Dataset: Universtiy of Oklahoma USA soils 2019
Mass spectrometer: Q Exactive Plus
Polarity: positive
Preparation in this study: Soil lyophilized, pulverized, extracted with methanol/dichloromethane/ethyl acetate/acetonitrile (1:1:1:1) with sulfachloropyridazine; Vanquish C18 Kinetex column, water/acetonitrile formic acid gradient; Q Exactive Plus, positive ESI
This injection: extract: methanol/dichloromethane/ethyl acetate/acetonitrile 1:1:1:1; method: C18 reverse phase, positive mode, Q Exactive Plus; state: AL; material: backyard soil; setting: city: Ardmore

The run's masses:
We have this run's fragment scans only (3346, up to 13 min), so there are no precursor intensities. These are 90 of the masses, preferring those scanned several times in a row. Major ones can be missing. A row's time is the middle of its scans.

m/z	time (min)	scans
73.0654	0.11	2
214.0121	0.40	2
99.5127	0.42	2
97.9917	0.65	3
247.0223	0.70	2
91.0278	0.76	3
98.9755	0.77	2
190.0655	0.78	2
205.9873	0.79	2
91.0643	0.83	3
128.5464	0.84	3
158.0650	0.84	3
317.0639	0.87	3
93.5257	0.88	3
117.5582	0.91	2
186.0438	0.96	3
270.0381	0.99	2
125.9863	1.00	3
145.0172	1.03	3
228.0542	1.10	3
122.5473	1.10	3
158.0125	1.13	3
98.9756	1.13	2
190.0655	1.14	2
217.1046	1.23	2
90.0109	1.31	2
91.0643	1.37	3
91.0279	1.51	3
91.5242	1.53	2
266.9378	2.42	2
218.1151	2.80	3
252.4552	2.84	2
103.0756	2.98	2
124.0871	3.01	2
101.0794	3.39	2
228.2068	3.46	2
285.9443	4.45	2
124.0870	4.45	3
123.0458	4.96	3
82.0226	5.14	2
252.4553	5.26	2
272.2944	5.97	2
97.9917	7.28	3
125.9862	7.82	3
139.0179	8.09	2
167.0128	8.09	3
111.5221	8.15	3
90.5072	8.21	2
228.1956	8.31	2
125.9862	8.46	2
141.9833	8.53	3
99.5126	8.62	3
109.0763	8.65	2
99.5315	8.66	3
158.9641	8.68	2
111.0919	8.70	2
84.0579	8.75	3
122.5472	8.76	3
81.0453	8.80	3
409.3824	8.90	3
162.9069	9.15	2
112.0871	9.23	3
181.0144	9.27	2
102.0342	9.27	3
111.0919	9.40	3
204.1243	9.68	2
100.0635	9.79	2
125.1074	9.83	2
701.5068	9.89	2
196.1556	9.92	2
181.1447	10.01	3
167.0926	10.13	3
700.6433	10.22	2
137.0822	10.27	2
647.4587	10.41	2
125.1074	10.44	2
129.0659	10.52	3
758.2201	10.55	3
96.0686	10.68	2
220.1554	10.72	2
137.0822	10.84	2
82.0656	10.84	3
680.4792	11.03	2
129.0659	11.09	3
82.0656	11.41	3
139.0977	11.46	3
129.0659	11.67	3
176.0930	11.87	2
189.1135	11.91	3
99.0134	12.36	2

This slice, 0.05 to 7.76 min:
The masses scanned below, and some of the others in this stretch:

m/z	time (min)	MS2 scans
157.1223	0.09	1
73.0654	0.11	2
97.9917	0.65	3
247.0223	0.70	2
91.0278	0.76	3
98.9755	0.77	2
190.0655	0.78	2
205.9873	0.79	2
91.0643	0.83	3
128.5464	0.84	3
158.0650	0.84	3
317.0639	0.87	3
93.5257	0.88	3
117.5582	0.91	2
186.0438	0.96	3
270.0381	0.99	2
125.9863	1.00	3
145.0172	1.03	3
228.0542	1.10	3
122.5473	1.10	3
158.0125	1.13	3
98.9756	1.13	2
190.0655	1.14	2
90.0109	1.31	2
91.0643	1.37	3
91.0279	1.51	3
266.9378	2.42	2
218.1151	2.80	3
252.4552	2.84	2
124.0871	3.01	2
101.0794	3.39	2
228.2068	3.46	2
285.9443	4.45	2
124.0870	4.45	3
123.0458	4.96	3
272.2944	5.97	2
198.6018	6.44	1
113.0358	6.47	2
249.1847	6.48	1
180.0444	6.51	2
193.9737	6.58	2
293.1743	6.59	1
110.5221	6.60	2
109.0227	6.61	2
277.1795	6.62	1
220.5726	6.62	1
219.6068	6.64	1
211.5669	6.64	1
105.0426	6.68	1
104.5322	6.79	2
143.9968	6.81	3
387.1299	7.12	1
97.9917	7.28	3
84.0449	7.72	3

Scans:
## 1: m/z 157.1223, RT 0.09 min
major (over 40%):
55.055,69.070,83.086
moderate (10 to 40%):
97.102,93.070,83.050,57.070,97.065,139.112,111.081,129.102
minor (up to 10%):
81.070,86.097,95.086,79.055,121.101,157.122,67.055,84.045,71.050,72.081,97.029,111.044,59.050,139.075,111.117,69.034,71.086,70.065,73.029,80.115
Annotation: [M+H]+ of C9H16O2. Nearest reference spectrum 4S-Hydroxy-2E-nonenal, O=CC=CC(O)CCCCC; the fit is partial, so an isomer is as likely. The isomer Allyl hexanoate (C=CCOC(=O)CCCCC) fits about as well.
Assigned peaks: 55.055 = C4H7+; 57.070 = C4H9+; 59.050 = C3H7O+; 67.055 = C5H7+; 69.034 = C4H5O+; 69.070 = C5H9+; 71.086 = C5H11+; 79.055 = C6H7+; 81.070 = C6H9+; 83.050 = C5H7O+; 83.086 = C6H11+; 93.070 = C7H9+; 95.086 = C7H11+; 97.065 = C6H9O+; 97.102 = C7H13+; 111.117 = C8H15+; 121.101 = C9H13+; 139.112 = C9H15O+; 157.122 = C9H17O2+ precursor

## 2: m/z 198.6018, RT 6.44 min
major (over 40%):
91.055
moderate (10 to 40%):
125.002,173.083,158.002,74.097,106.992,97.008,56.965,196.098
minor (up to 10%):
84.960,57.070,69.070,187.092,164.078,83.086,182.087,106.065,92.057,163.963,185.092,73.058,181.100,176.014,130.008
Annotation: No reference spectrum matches. No confident formula.

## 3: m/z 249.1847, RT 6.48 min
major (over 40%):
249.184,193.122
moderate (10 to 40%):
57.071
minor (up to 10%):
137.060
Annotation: Likely 3',5'-Bis(tert-butyl)-4'-hydroxyacetophenone, CC(=O)c1cc(C(C)(C)C)c(O)c(C(C)(C)C)c1 (C16H24O2, [M+H]+). Estimated probability 0.76.
Chance of each structure for C16H24O2 [M+H]+: 3',5'-Bis(tert-butyl)-4'-hydroxyacetophenone, CC(=O)c1cc(C(C)(C)C)c(O)c(C(C)(C)C)c1 (0.76); 1-(3,5-ditert-butyl-2-hydroxyphenyl)ethanone, CC(=O)c1cc(C(C)(C)C)cc(C(C)(C)C)c1O (0.03); 7-tert-butyl-2,2,8-trimethyl-3,4-dihydrochromen-6-ol, Cc1c2c(cc(O)c1C(C)(C)C)CCC(C)(C)O2 (0.03); something else (0.18)
Assigned peaks: 57.071 = C4H9+ (piece *C(C)(C)C); 137.060 = C8H9O2+; 193.122 = C12H17O2+ (piece *c1cc(C(C)=O)cc(C(C)(C)C)c1O); 249.184 = C16H25O2+ precursor

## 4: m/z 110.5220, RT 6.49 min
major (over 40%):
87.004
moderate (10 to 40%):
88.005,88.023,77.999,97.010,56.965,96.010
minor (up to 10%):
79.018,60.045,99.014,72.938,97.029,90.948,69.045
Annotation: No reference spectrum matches. No confident formula.

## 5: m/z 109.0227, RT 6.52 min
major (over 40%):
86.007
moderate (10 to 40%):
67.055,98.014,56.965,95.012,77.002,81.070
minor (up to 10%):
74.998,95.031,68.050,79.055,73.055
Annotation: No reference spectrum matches. No confident formula.

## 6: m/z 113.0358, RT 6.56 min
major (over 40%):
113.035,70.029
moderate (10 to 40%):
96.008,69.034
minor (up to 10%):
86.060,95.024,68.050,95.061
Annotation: Tentatively Uracil, O=c1cc[nH]c(=O)[nH]1 (C4H4N2O2, [M+H]+). Estimated probability 0.52.
Chance of each structure for C4H4N2O2 [M+H]+: Uracil, O=c1cc[nH]c(=O)[nH]1 (0.52); something else (0.48)
Assigned peaks: 70.029 = C3H4NO+; 95.024 = C4H3N2O+; 96.008 = C4H2NO2+; 113.035 = C4H5N2O2+ precursor

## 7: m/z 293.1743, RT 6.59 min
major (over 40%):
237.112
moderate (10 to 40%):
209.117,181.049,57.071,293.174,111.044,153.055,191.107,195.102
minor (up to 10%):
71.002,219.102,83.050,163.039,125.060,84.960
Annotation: Ion C17H25O4+, likely [M+H]+ of C17H24O4; structure open. Estimated probability 0.82.
Assigned peaks: 57.071 = C4H9+; 83.050 = C5H7O+; 111.044 = C6H7O2+; 153.055 = C8H9O3+; 163.039 = C9H7O3+; 181.049 = C9H9O4+; 191.107 = C12H15O2+; 195.102 = C11H15O3+; 209.117 = C12H17O3+; 219.102 = C13H15O3+; 237.112 = C13H17O4+; 293.174 = C17H25O4+ precursor

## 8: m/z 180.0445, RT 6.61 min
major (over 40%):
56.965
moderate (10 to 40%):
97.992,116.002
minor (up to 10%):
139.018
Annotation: Reads as calcium adduct ion (CaC6H10N3O+). Estimated probability 0.90.

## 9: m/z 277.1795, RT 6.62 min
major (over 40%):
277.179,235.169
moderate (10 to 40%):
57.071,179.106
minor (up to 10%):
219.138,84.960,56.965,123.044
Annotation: [M+H]+ of C17H24O3; a weak lead is (2,6-ditert-butyl-4-formylphenyl) acetate, CC(=O)Oc1c(C(C)(C)C)cc(C=O)cc1C(C)(C)C or something close to it. Estimated probability 0.51.
Chance of each structure for C17H24O3 [M+H]+: (2,6-ditert-butyl-4-formylphenyl) acetate, CC(=O)Oc1c(C(C)(C)C)cc(C=O)cc1C(C)(C)C (0.38); (2,4-ditert-butyl-6-formylphenyl) acetate, CC(=O)Oc1c(C=O)cc(C(C)(C)C)cc1C(C)(C)C (0.05); (3,6-ditert-butyl-2-formylphenyl) acetate, CC(=O)Oc1c(C(C)(C)C)ccc(C(C)(C)C)c1C=O (0.03); CC(=O)OC=C1C=C(C(C)(C)C)C(=O)C(C(C)(C)C)=C1 (0.03); something else (0.51)
Assigned peaks: 57.071 = C4H9+; 179.106 = C11H15O2+; 219.138 = C14H19O2+; 235.169 = C15H23O2+; 277.179 = C17H25O3+ precursor

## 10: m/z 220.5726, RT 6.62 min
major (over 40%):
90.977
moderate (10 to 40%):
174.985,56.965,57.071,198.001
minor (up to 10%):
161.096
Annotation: Likely inorganic or metal-containing ion. Estimated probability 0.80.

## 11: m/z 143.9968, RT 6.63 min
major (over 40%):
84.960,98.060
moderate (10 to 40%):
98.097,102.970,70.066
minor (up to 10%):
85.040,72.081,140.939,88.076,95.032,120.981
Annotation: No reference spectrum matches. No confident formula.

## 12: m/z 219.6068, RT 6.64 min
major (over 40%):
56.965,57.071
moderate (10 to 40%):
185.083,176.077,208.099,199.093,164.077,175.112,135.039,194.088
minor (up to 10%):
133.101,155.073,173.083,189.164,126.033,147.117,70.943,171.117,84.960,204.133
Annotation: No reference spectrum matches. No confident formula.

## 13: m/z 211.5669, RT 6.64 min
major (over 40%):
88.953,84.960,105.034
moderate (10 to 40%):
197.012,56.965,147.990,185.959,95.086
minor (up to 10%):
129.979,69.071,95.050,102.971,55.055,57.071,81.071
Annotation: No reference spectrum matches. No confident formula.

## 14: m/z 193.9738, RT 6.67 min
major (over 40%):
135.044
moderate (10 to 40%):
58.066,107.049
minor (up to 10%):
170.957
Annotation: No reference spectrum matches. No confident formula.

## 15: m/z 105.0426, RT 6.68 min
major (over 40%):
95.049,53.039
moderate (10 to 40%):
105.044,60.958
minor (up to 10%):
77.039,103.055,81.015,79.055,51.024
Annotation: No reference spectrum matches. No confident formula. Small ions: 53.039 C4H5+.

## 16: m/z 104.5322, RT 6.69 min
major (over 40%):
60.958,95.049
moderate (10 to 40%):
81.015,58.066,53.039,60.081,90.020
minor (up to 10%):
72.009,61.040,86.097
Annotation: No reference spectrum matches. No confident formula.

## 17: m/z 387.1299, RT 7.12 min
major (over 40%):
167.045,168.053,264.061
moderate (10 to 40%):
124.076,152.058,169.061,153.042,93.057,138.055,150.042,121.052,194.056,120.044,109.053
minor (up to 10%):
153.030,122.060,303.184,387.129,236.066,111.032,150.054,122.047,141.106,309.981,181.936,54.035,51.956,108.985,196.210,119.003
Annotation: Ion C18H19N4O6+, likely [M+H]+ of C18H18N4O6; structure open. Estimated probability 0.93.
Chance of each structure for C18H18N4O6 [M+H]+: COc1cc([N+](=O)[O-])ccc1N=NC(C(C)=O)C(=O)Nc1ccccc1OC (0.49); COc1ccc(N=NC(C(C)=O)C(=O)Nc2ccccc2OC)c([N+](=O)[O-])c1 (0.18); something else (0.33)
Assigned peaks: 93.057 = C6H7N+•; 109.053 = C6H7NO+•; 120.044 = C7H6NO+; 121.052 = C7H7NO+•; 122.060 = C7H8NO+; 124.076 = C7H10NO+; 138.055 = C7H8NO2+; 150.042 = C7H6N2O2+•; 150.054 = C8H8NO2+; 152.058 = C7H8N2O2+•; 153.030 = C6H5N2O3+; 153.042 = C5H5N4O2+; 167.045 = C7H7N2O3+; 168.053 = C7H8N2O3+•; 169.061 = C7H9N2O3+; 194.056 = C8H8N3O3+; 236.066 = C10H10N3O4+; 264.061 = C11H10N3O5+; 387.129 = C18H19N4O6+ precursor

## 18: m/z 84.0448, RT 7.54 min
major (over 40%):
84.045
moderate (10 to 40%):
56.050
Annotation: The ion is C4H6NO+. Possibly formed in the source. Estimated probability 0.98.
Assigned peaks: 56.050 = C3H6N+; 84.045 = C4H6NO+ precursor

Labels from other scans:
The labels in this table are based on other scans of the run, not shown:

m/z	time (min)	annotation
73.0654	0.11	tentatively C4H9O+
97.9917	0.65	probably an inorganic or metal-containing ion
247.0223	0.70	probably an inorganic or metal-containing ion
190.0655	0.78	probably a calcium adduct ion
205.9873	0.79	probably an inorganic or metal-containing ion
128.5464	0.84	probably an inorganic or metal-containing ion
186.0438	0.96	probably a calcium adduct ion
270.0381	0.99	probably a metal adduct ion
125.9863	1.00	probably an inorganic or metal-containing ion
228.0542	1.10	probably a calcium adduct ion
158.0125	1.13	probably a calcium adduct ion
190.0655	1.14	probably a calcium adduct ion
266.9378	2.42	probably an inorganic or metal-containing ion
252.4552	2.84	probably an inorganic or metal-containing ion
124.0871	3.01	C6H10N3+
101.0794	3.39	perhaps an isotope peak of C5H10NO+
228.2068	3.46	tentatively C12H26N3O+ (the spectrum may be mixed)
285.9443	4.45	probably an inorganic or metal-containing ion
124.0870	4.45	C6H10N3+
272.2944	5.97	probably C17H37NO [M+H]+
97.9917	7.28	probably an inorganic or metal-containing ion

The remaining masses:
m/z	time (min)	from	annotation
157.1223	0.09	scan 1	tentatively 4S-Hydroxy-2E-nonenal or an isomer, C9H16O2 [M+H]+
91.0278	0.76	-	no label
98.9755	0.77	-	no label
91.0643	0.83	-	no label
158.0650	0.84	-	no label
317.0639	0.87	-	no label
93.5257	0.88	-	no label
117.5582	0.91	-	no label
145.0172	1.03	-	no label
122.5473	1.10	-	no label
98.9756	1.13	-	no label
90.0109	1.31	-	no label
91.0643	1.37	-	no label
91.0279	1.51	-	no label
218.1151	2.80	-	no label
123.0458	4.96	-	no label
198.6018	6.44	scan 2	no label
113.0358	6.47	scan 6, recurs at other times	tentatively Uracil, C4H4N2O2 [M+H]+ (perhaps background, or a peak's tail)
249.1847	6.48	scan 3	likely 3',5'-Bis(tert-butyl)-4'-hydroxyacetophenone, C16H24O2 [M+H]+, usually a lab contaminant
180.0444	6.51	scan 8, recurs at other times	probably a calcium adduct ion (perhaps background, or a peak's tail)
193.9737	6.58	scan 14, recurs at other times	no label (perhaps background, or a peak's tail)
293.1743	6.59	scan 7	probably C17H24O4 [M+H]+
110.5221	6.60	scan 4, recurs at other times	no label (perhaps background, or a peak's tail)
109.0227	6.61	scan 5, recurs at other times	no label (perhaps background, or a peak's tail)
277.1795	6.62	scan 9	tentatively (2,6-ditert-butyl-4-formylphenyl) acetate or an isomer, C17H24O3 [M+H]+, usually a lab contaminant
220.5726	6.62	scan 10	probably an inorganic or metal-containing ion
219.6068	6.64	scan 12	no label
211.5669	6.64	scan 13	no label
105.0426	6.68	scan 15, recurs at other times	no label (perhaps background, or a peak's tail)
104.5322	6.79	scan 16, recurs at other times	no label (perhaps background, or a peak's tail)
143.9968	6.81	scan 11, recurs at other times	no label (perhaps background, or a peak's tail)
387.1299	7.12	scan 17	probably C18H18N4O6 [M+H]+
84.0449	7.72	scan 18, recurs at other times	C4H6NO+ (perhaps background, or a peak's tail)